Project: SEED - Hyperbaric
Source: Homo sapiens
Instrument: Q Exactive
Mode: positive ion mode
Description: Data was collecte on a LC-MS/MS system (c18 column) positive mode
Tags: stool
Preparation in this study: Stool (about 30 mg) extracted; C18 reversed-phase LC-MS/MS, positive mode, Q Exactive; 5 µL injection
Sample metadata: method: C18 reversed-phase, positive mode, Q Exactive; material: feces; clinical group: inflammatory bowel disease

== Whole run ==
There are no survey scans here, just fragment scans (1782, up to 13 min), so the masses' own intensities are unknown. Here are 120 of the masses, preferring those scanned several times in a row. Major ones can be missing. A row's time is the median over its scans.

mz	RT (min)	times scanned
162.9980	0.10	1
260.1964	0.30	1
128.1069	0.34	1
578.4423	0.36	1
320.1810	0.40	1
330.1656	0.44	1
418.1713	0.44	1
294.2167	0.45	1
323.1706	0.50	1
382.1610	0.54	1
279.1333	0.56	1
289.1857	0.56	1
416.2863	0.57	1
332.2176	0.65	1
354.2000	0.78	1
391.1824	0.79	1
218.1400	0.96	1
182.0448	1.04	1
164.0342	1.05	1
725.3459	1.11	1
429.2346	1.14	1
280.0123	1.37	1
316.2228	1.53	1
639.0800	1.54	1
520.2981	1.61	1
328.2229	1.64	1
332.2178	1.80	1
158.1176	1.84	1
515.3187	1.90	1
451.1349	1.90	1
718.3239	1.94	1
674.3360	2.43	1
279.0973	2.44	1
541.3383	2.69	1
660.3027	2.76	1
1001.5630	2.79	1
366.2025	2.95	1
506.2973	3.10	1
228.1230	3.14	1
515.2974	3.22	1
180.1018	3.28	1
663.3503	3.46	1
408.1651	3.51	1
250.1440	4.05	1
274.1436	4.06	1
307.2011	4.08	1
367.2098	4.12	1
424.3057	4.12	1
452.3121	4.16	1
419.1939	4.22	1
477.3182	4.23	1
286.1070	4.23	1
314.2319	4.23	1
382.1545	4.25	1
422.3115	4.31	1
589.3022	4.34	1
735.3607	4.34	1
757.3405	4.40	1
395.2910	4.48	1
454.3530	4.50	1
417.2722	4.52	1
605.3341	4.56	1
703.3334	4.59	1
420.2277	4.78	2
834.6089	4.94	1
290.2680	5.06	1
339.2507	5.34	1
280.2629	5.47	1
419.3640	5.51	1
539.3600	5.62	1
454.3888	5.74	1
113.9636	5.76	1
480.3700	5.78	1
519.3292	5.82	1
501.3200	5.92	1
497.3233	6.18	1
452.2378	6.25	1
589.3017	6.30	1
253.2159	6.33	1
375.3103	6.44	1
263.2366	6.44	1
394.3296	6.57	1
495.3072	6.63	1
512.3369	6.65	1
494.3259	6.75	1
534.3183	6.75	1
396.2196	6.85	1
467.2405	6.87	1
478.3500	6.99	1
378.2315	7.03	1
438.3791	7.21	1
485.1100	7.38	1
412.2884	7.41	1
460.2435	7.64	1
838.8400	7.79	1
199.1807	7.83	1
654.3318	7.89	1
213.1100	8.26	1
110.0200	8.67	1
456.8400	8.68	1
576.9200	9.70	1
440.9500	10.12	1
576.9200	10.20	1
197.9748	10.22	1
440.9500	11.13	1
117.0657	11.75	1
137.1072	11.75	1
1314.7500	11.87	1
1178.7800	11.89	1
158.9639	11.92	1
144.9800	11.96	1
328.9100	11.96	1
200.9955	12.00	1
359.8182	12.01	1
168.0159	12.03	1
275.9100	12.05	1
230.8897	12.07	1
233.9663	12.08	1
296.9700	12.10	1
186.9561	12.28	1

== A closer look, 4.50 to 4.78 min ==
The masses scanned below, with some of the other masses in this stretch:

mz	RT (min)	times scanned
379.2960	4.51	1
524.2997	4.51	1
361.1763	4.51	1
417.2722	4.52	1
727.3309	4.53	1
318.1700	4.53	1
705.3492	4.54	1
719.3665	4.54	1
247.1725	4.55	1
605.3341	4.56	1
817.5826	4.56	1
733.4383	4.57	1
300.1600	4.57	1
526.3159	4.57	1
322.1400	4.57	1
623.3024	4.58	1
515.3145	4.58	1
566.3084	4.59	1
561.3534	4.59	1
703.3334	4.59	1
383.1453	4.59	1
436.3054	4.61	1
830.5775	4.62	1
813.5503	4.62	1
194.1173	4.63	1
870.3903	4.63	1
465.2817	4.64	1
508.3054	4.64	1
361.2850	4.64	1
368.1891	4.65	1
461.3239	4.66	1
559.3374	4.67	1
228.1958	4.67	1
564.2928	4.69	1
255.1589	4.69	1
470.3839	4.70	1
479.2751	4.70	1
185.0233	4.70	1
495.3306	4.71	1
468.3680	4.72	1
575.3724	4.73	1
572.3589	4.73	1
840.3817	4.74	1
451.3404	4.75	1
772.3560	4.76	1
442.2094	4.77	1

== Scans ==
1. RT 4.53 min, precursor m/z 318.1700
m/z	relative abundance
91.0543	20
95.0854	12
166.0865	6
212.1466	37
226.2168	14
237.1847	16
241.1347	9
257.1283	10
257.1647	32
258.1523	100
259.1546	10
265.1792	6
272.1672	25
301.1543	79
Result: Ion formula probably C18H24NO4+. Some main peaks are unassigned, so the spectrum may be mixed.

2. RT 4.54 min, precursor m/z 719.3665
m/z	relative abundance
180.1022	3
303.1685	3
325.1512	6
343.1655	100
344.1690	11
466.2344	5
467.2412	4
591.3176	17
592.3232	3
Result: Formula candidates: C42H52N2NaO7+, score 0.09.

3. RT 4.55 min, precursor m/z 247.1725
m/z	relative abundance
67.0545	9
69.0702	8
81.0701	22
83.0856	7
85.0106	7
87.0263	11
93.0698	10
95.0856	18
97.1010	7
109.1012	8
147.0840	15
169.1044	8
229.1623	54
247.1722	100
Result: Level 4: C13H27O2S+.
Peak assignments: 247.1722 = C13H27O2S+ (precursor); 229.1623 = C13H25OS+ (H2O lost); 169.1044 = C10H17S+; 147.0840 = C7H15OS+; 109.1012 = C8H13+; 97.1010 = C7H13+; 95.0856 = C7H11+; 93.0698 = C7H9+; 87.0263 = C4H7S+; 85.0106 = C4H5S+; 83.0856 = C6H11+; 81.0701 = C6H9+; 69.0702 = C5H9+; 67.0545 = C5H7+

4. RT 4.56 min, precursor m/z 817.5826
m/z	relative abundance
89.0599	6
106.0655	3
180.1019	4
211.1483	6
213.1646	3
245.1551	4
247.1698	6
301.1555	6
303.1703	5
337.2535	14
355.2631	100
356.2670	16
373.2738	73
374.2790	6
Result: Composition C48H81O10+; not identified further. Estimated probability 1.00. Class: Steroids and steroid derivatives.
Peak assignments: 373.2738 = C24H37O3+; 355.2631 = C24H35O2+; 337.2535 = C24H33O+; 247.1698 = C16H23O2+; 211.1483 = C16H19+

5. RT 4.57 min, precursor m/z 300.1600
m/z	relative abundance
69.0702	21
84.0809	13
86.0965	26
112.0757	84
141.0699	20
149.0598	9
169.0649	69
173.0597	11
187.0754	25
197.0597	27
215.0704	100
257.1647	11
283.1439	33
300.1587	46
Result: [M+H]+ of C18H21NO3; best candidate, uncertain: O=C(C=CC=CC=Cc1ccc(O)c(O)c1)N1CCCCC1. Estimated probability 0.55.
Possible structures for C18H21NO3 [M+H]+ (probability): O=C(C=CC=CC=Cc1ccc(O)c(O)c1)N1CCCCC1 55%; not listed 45%
Peak assignments: 300.1587 = C18H22NO3+ (precursor); 215.0704 = C13H11O3+ (C5H11N lost); 197.0597 = C13H9O2+; 187.0754 = C12H11O2+; 173.0597 = C11H9O2+; 169.0649 = C12H9O+; 149.0598 = C9H9O2+; 141.0699 = C11H9+; 112.0757 = C6H10NO+; 86.0965 = C5H12N+; 84.0809 = C5H10N+; 69.0702 = C5H9+

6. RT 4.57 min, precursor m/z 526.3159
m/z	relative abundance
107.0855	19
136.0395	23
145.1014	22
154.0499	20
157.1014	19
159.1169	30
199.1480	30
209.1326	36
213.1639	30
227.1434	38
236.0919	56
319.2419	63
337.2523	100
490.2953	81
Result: Ion formula probably C31H44NO6+. Estimated probability 0.80.
Peak assignments: 490.2953 = C31H40NO4+ (2 H2O lost); 337.2523 = C24H33O+; 319.2419 = C24H31+; 236.0919 = C12H14NO4+; 227.1434 = C16H19O+; 213.1639 = C16H21+; 209.1326 = C16H17+; 199.1480 = C15H19+; 159.1169 = C12H15+; 157.1014 = C12H13+; 154.0499 = C7H8NO3+; 145.1014 = C11H13+; 136.0395 = C7H6NO2+; 107.0855 = C8H11+

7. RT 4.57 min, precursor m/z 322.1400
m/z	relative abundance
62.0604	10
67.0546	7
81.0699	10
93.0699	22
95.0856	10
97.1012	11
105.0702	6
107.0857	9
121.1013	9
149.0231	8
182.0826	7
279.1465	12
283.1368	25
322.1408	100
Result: Likely formula C18H21NO3 ([M+Na]+, ion C18H21NNaO3+). Another ion of the same compound would help confirm this. Estimated probability 0.72.
Peak assignments: 322.1408 = C18H21NNaO3+ (precursor); 149.0231 = C8H5O3+; 121.1013 = C9H13+; 107.0857 = C8H11+; 105.0702 = C8H9+; 97.1012 = C7H13+; 95.0856 = C7H11+; 93.0699 = C7H9+; 81.0699 = C6H9+; 67.0546 = C5H7+; 62.0604 = C2H8NO+

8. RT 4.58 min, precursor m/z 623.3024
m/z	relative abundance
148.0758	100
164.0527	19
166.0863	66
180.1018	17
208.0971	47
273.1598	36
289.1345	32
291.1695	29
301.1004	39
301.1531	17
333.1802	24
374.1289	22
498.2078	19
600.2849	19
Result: No annotation.

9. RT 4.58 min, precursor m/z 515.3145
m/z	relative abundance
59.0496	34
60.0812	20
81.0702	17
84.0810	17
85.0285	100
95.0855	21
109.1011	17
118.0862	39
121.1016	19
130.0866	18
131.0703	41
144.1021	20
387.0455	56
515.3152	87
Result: Small ions: 144.1021 C7H14NO2+, 131.0703 C6H11O3+, 130.0866 C6H12NO2+, 121.1016 C9H13+, 118.0862 C5H12NO2+, 109.1011 C8H13+, 95.0855 C7H11+, 85.0285 C4H5O2+, 84.0810 C5H10N+, 81.0702 C6H9+, 60.0812 C3H10N+, 59.0496 C3H7O+. Commonly read as 85.0285 (the acylcarnitine marker), 84.0810 (lysine or pipecolate immonium), though other structures fit.

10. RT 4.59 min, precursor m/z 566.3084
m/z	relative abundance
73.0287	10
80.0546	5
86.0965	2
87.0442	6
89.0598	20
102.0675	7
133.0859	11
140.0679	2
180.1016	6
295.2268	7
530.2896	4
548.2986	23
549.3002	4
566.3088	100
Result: Likely formula C31H45NO7 ([M+Na]+, ion C31H45NNaO7+). Estimated probability 0.86. Class: Steroids and steroid derivatives. Another ion of the same compound would help confirm this.
Peak assignments: 566.3088 = C31H45NNaO7+ (precursor); 548.2986 = C31H43NNaO6+ (H2O lost); 295.2268 = C18H31O3+; 180.1016 = C10H14NO2+; 140.0679 = C5H11NNaO2+; 87.0442 = C4H7O2+; 86.0965 = C5H12N+; 73.0287 = C3H5O2+

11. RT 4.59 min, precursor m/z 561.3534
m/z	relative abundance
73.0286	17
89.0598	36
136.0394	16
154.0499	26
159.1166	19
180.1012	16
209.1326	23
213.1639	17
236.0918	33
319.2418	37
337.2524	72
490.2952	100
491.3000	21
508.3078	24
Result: Comes out with scan 10, and the two masses fit one molecule, C31H45NO7, as [M+Na]+ there and [M+NH4]+ here. That would make the ion C31H49N2O7+.
Possible structures for C31H45NO7 [M+NH4]+ (probability): CC(CCC(=O)Nc1ccc(O)c(C(=O)O)c1)C1CCC2C3C(O)CC4CC(O)CCC4(C)C3CC(O)C12C (in silico) 15%; not listed 85%
Peak assignments: 508.3078 = C31H42NO5+ (2 H2O + NH3 lost); 490.2952 = C31H40NO4+; 337.2524 = C24H33O+; 319.2418 = C24H31+; 236.0918 = C12H14NO4+; 213.1639 = C16H21+; 209.1326 = C16H17+; 180.1012 = C10H14NO2+; 159.1166 = C12H15+; 154.0499 = C7H8NO3+; 136.0394 = C7H6NO2+; 73.0286 = C3H5O2+

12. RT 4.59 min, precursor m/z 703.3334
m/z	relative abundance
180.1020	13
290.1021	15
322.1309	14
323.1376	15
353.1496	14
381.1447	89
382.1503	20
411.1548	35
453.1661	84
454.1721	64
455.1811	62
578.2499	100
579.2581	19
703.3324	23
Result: No annotation.

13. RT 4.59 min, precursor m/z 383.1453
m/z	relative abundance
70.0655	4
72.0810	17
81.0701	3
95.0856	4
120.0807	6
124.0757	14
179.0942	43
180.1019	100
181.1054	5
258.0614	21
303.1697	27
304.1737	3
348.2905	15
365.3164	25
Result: Formula candidates: C17H23N2O8+, score 0.26; C18H27N2O3S2+, score 0.18. Small ions: 124.0757 C7H10NO+, 120.0807 C8H10N+, 72.0810 C4H10N+.

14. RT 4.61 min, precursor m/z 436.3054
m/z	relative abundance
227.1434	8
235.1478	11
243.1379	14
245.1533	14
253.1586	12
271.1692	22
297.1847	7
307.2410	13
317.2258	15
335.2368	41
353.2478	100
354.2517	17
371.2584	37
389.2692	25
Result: Unassigned.

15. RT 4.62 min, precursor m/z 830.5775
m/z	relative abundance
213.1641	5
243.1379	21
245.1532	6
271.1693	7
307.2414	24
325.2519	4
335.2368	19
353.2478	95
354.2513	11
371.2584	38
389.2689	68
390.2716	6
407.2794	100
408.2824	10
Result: Composition C48H80NO10+; not identified further. Another ion of the same compound would help confirm this. Estimated probability 0.93.
Peak assignments: 407.2794 = C24H39O5+; 389.2689 = C24H37O4+; 371.2584 = C24H35O3+; 353.2478 = C24H33O2+; 335.2368 = C24H31O+; 325.2519 = C23H33O+; 307.2414 = C23H31+; 271.1693 = C18H23O2+; 245.1532 = C16H21O2+; 243.1379 = C16H19O2+; 213.1641 = C16H21+

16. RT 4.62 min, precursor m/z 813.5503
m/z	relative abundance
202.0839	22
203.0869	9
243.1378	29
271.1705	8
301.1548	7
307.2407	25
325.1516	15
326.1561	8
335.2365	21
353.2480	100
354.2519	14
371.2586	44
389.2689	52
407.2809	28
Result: Composition C48H77O10+; not identified further. Estimated probability 1.00.
Peak assignments: 407.2809 = C24H39O5+; 389.2689 = C24H37O4+; 371.2586 = C24H35O3+; 353.2480 = C24H33O2+; 335.2365 = C24H31O+; 307.2407 = C23H31+; 271.1705 = C18H23O2+; 243.1378 = C16H19O2+

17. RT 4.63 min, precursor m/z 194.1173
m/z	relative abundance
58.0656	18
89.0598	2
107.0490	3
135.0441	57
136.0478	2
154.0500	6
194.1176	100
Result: [M]+ of C11H16NO2; best candidate, uncertain: (4-carboxyphenyl)methyl-trimethylazanium, C[N+](C)(C)Cc1ccc(C(=O)O)cc1. Estimated probability 0.57.
Possible structures for C11H16NO2 [M]+ (probability): (4-carboxyphenyl)methyl-trimethylazanium, C[N+](C)(C)Cc1ccc(C(=O)O)cc1 57%; (3-carboxyphenyl)methyl-trimethylazanium, C[N+](C)(C)Cc1cccc(C(=O)O)c1 6%; not listed 37%
Peak assignments: 194.1176 = C11H16NO2+ (precursor); 135.0441 = C8H7O2+ (C3H9N lost); 107.0490 = C7H7O+ (C4H9NO lost); 58.0656 = C3H8N+

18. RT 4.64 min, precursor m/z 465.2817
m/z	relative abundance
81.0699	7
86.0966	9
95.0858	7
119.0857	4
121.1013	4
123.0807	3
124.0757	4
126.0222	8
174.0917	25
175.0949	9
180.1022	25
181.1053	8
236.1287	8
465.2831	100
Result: Small ions: 124.0757 C7H10NO+, 123.0807 C8H11O+, 121.1013 C9H13+, 119.0857 C9H11+, 95.0858 C7H11+, 86.0966 C5H12N+, 81.0699 C6H9+. Commonly read as 86.0966 (leucine or isoleucine immonium), though other structures fit.

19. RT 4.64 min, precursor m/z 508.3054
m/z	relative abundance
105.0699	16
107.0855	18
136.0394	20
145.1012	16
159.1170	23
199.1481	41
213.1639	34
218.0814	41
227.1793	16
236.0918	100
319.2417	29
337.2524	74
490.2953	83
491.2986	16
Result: Composition C31H42NO5+; not identified further. Estimated probability 0.92. Class: Steroids and steroid derivatives.
Peak assignments: 490.2953 = C31H40NO4+ (H2O lost); 337.2524 = C24H33O+; 319.2417 = C24H31+; 236.0918 = C12H14NO4+; 227.1793 = C17H23+; 218.0814 = C12H12NO3+; 213.1639 = C16H21+; 199.1481 = C15H19+; 159.1170 = C12H15+; 145.1012 = C11H13+; 136.0394 = C7H6NO2+; 107.0855 = C8H11+; 105.0699 = C8H9+

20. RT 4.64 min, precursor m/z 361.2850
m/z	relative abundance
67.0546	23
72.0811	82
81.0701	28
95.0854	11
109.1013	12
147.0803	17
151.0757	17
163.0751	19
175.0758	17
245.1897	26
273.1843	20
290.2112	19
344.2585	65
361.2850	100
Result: Composition C22H37N2O2+; not identified further. Estimated probability 0.99.
Peak assignments: 361.2850 = C22H37N2O2+ (precursor); 344.2585 = C22H34NO2+ (NH3 lost); 290.2112 = C18H28NO2+ (C4H9N lost); 273.1843 = C18H25O2+ (C4H12N2 lost); 245.1897 = C17H25O+; 175.0758 = C11H11O2+; 163.0751 = C10H11O2+; 151.0757 = C9H11O2+; 147.0803 = C10H11O+; 109.1013 = C8H13+; 95.0854 = C7H11+; 81.0701 = C6H9+; 72.0811 = C4H10N+; 67.0546 = C5H7+

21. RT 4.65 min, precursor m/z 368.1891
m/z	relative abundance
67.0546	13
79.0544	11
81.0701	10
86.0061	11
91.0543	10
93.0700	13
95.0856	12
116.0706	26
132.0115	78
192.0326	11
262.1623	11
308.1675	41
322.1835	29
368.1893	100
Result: Likely formula C19H29NO4S ([M+H]+, ion C19H30NO4S+). Estimated probability 0.91.
Peak assignments: 368.1893 = C19H30NO4S+ (precursor); 322.1835 = C18H28NO2S+ (CH2O2 lost); 308.1675 = C17H26NO2S+ (C2H4O2 lost); 262.1623 = C16H24NS+; 192.0326 = C6H10NO4S+; 132.0115 = C4H6NO2S+; 116.0706 = C5H10NO2+; 95.0856 = C7H11+; 93.0700 = C7H9+; 91.0543 = C7H7+; 86.0061 = C3H4NS+; 81.0701 = C6H9+; 79.0544 = C6H7+; 67.0546 = C5H7+

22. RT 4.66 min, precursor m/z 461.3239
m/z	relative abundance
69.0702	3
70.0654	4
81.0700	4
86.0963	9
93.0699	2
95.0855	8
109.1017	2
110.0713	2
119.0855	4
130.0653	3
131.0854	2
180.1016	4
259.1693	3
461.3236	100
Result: Small ions: 131.0854 C10H11+, 130.0653 C9H8N+, 119.0855 C9H11+, 110.0713 C5H8N3+, 109.1017 C8H13+, 95.0855 C7H11+, 93.0699 C7H9+, 86.0963 C5H12N+, 81.0700 C6H9+, 70.0654 C4H8N+, 69.0702 C5H9+. Commonly read as 130.0653 (indole methylene), 110.0713 (histidine immonium), 86.0963 (leucine or isoleucine immonium), though other structures fit.

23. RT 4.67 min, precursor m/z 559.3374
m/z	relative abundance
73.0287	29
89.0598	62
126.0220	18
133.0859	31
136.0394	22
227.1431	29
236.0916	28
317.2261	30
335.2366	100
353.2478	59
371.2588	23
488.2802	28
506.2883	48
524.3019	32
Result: Likely formula C31H43NO7 ([M+NH4]+, ion C31H47N2O7+). Estimated probability 0.89.
Possible structures for C31H43NO7 [M+NH4]+ (probability): CC(CCC(=O)Nc1ccc(O)c(C(=O)O)c1)C1CCC2C3C(=O)CC4CC(O)CCC4(C)C3CC(O)C12C (in silico) 20%; not listed 80%
Peak assignments: 524.3019 = C31H42NO6+ (H2O + NH3 lost); 506.2883 = C31H40NO5+ (2 H2O + NH3 lost); 488.2802 = C31H38NO4+; 371.2588 = C24H35O3+; 353.2478 = C24H33O2+; 335.2366 = C24H31O+; 317.2261 = C24H29+; 236.0916 = C12H14NO4+; 227.1431 = C16H19O+; 136.0394 = C7H6NO2+; 73.0287 = C3H5O2+

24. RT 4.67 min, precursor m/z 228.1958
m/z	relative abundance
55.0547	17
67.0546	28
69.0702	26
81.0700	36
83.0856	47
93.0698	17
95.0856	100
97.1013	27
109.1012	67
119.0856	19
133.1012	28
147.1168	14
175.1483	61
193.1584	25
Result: Composition C13H26NO2+; not identified further. Estimated probability 1.00.
Peak assignments: 193.1584 = C13H21O+ (H2O + NH3 lost); 175.1483 = C13H19+ (2 H2O + NH3 lost); 147.1168 = C11H15+; 133.1012 = C10H13+; 119.0856 = C9H11+; 109.1012 = C8H13+; 97.1013 = C7H13+; 95.0856 = C7H11+; 93.0698 = C7H9+; 83.0856 = C6H11+; 81.0700 = C6H9+; 69.0702 = C5H9+; 67.0546 = C5H7+; 55.0547 = C4H7+

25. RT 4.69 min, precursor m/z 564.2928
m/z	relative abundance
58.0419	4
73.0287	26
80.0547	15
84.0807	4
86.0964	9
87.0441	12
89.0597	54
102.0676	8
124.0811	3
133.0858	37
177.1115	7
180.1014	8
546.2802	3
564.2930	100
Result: Elutes with scan 23, and together they fit one molecule, C31H43NO7, as [M+NH4]+ there and [M+Na]+ here. The ion is then C31H43NNaO7+.
Peak assignments: 564.2930 = C31H43NNaO7+ (precursor); 546.2802 = C31H41NNaO6+ (H2O lost); 180.1014 = C10H14NO2+; 87.0441 = C4H7O2+; 86.0964 = C5H12N+; 84.0807 = C5H10N+; 73.0287 = C3H5O2+

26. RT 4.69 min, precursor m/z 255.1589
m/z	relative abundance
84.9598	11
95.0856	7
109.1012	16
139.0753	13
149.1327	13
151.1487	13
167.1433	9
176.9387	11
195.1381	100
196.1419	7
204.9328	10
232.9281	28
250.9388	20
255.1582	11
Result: Likely formula C14H22O4 ([M+H]+, ion C14H23O4+). Estimated probability 0.88.
Peak assignments: 255.1582 = C14H23O4+ (precursor); 195.1381 = C12H19O2+ (C2H4O2 lost); 167.1433 = C11H19O+ (C3H4O3 lost); 151.1487 = C11H19+; 149.1327 = C11H17+; 139.0753 = C8H11O2+; 109.1012 = C8H13+; 95.0856 = C7H11+

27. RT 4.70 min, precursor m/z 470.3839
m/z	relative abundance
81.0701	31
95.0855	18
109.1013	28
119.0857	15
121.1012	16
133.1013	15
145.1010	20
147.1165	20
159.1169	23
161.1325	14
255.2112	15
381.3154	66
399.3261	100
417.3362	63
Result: Likely formula C27H48O5 ([M+NH4]+, ion C27H52NO5+). Estimated probability 0.98.
Possible structures for C27H48O5 [M+NH4]+ (probability): 5beta-Bufol, CC(CCCC(C)(O)CO)C1CCC2C3C(O)CC4CC(O)CCC4(C)C3CC(O)C12C 9%; 5alpha-cholestan-3beta,6alpha,8beta,15alpha,24S-triol, CC(C)C(O)CCC(C)C1CC(O)C2C1(C)CCC1C3(C)CCC(O)CC3C(O)CC12O 6%; not listed 85%
Peak assignments: 417.3362 = C27H45O3+ (2 H2O + NH3 lost); 399.3261 = C27H43O2+; 381.3154 = C27H41O+; 255.2112 = C19H27+; 161.1325 = C12H17+; 159.1169 = C12H15+; 147.1165 = C11H15+; 145.1010 = C11H13+; 133.1013 = C10H13+; 121.1012 = C9H13+; 119.0857 = C9H11+; 109.1013 = C8H13+; 95.0855 = C7H11+; 81.0701 = C6H9+

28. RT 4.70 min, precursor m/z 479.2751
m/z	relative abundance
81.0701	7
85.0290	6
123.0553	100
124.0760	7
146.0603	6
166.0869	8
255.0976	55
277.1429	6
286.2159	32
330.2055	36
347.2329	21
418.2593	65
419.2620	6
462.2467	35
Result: Composition C25H39N2O7+; not identified further. Estimated probability 0.92.
Peak assignments: 462.2467 = C25H36NO7+ (NH3 lost); 418.2593 = C24H36NO5+ (CH3NO2 lost); 347.2329 = C20H31N2O3+; 330.2055 = C20H28NO3+; 286.2159 = C19H28NO+; 277.1429 = C16H21O4+; 255.0976 = C11H15N2O5+; 166.0869 = C9H12NO2+; 146.0603 = C9H8NO+; 124.0760 = C7H10NO+; 123.0553 = C6H7N2O+; 85.0290 = C4H5O2+; 81.0701 = C6H9+

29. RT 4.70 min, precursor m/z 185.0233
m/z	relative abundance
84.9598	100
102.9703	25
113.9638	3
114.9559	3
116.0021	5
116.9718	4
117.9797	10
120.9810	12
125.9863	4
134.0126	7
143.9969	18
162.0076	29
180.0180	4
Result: Probably not a sample metabolite as such: calcium adduct ion, CaC5H9N2O3+. Estimated probability 0.93.

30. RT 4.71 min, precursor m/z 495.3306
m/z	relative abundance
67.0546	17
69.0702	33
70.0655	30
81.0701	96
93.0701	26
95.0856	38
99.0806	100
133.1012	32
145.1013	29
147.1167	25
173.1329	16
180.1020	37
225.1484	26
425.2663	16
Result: Small ions: 173.1329 C13H17+, 147.1167 C11H15+, 145.1013 C11H13+, 133.1012 C10H13+, 99.0806 C6H11O+, 95.0856 C7H11+, 93.0701 C7H9+, 81.0701 C6H9+, 70.0655 C4H8N+, 69.0702 C5H9+, 67.0546 C5H7+. Commonly read as 70.0655 (proline immonium), though other structures fit.

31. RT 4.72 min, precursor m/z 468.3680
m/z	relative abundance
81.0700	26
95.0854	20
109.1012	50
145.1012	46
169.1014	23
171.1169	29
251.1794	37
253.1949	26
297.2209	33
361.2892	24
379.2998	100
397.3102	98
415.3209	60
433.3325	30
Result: Likely formula C27H46O5 ([M+NH4]+, ion C27H50NO5+). Estimated probability 0.95. Class: Steroids and steroid derivatives.
Peak assignments: 433.3325 = C27H45O4+ (H2O + NH3 lost); 415.3209 = C27H43O3+ (2 H2O + NH3 lost); 397.3102 = C27H41O2+; 379.2998 = C27H39O+; 253.1949 = C19H25+; 251.1794 = C19H23+; 171.1169 = C13H15+; 169.1014 = C13H13+; 145.1012 = C11H13+; 109.1012 = C8H13+; 95.0854 = C7H11+; 81.0700 = C6H9+

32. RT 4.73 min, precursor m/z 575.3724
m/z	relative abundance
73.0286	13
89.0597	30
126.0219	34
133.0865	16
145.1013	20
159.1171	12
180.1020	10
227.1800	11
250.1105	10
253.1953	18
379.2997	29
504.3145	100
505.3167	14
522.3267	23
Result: Tentatively CC(CCCC(C)C1CCC2C3C(O)CC4CC(O)CCC4(C)C3CC(O)C12C)C(=O)NCCS(=O)(=O)O or a related isomer (C29H51NO7S, [M+NH4]+). Estimated probability 0.52.
Possible structures for C29H51NO7S [M+NH4]+ (probability): CC(CCCC(C)C1CCC2C3C(O)CC4CC(O)CCC4(C)C3CC(O)C12C)C(=O)NCCS(=O)(=O)O 22%; CC(CCCC(C)C1CCC2C3C(O)CC4CC(O)CC(O)C4(C)C3CCC12C)C(=O)NCCS(=O)(=O)O 4%; not listed 74%
Peak assignments: 522.3267 = C29H48NO5S+ (2 H2O + NH3 lost); 504.3145 = C29H46NO4S+; 253.1953 = C19H25+; 250.1105 = C10H20NO4S+; 227.1800 = C17H23+; 180.1020 = C10H14NO2+; 159.1171 = C12H15+; 145.1013 = C11H13+; 126.0219 = C2H8NO3S+; 73.0286 = C3H5O2+

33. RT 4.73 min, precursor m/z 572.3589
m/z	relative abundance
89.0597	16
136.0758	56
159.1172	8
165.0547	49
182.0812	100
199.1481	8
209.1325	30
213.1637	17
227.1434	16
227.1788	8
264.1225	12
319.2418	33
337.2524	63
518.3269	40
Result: Tyr-CA, C33H49NO7, [M+H]+, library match (level 2). SMILES CC(CCC(=O)NC(Cc1ccc(O)cc1)C(=O)O)C1CCC2C3C(O)CC4CC(O)CCC4(C)C3CC(O)C12C.
Peak assignments: 518.3269 = C33H44NO4+ (3 H2O lost); 337.2524 = C24H33O+; 319.2418 = C24H31+; 264.1225 = C14H18NO4+; 227.1788 = C17H23+; 227.1434 = C16H19O+; 213.1637 = C16H21+; 209.1325 = C16H17+; 199.1481 = C15H19+; 182.0812 = C9H12NO3+; 165.0547 = C9H9O3+; 159.1172 = C12H15+; 136.0758 = C8H10NO+ tyrosine immonium

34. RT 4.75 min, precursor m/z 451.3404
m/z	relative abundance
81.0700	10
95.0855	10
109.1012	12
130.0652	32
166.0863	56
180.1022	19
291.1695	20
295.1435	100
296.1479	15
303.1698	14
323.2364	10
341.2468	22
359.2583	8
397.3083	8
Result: Ion formula probably C27H47O5+. Another ion of the same compound would help confirm this. Some main peaks are unassigned, so the spectrum may be mixed.

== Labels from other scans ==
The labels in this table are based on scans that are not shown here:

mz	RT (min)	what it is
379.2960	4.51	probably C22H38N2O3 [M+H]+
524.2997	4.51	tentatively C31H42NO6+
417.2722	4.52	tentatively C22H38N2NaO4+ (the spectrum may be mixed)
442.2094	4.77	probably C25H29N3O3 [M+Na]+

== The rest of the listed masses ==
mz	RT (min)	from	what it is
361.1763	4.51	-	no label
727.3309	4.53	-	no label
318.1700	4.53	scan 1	tentatively C18H24NO4+ (the spectrum may be mixed)
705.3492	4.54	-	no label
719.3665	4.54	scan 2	no label
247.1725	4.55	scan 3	C13H27O2S+
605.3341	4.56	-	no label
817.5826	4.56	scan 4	C48H81O10+
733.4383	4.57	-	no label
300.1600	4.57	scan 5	tentatively O=C(C=CC=CC=Cc1ccc(O)c(O)c1)N1CCCCC1, C18H21NO3 [M+H]+
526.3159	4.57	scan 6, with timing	probably [M+H-H2O]+ of the molecule that gives 561.3534 (C31H45NO7)
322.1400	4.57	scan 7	probably C18H21NO3 [M+Na]+
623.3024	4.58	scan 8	no label
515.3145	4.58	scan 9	no label
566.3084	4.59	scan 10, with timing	probably [M+Na]+ of the molecule that gives 561.3534 (C31H45NO7)
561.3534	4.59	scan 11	probably C31H45NO7 [M+NH4]+
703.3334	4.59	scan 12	no label
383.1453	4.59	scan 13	no label
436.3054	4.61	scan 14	no label
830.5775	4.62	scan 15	probably C48H80NO10+
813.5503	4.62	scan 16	C48H77O10+
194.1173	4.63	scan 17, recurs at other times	tentatively (4-carboxyphenyl)methyl-trimethylazanium, C11H16NO2 [M]+, usually a lab contaminant (perhaps background, or a peak's tail)
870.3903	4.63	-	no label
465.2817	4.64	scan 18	no label
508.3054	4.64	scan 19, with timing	probably [M+H-2H2O]+ of the molecule that gives 561.3534 (C31H45NO7)
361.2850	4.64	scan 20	C22H37N2O2+
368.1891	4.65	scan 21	probably C19H29NO4S [M+H]+
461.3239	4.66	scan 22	no label
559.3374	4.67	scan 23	probably C31H43NO7 [M+NH4]+
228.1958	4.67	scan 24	C13H26NO2+
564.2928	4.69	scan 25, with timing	probably [M+Na]+ of the molecule that gives 559.3374 (C31H43NO7)
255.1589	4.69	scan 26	probably C14H22O4 [M+H]+
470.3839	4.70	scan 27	probably C27H48O5 [M+NH4]+
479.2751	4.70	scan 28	C25H39N2O7+
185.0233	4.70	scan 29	probably a calcium adduct ion
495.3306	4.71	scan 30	no label
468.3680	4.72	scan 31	probably C27H46O5 [M+NH4]+
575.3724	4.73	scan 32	tentatively CC(CCCC(C)C1CCC2C3C(O)CC4CC(O)CCC4(C)C3CC(O)C12C)C(=O)NCCS(=O)(=O)O or an isomer, C29H51NO7S [M+NH4]+
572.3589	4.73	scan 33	putatively Tyr-CA, C33H49NO7 [M+H]+
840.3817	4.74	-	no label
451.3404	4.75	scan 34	tentatively C27H47O5+ (the spectrum may be mixed)
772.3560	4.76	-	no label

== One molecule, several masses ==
- At 4.59 min, 4 masses probably come from one molecule, C31H45NO7: 561.3534 [M+NH4]+, 566.3084 [M+Na]+, 526.3159 [M+H-H2O]+ and 508.3054 [M+H-2H2O]+.
- At 4.67 min, 2 masses probably come from one molecule, C31H43NO7: 559.3374 [M+NH4]+ and 564.2928 [M+Na]+.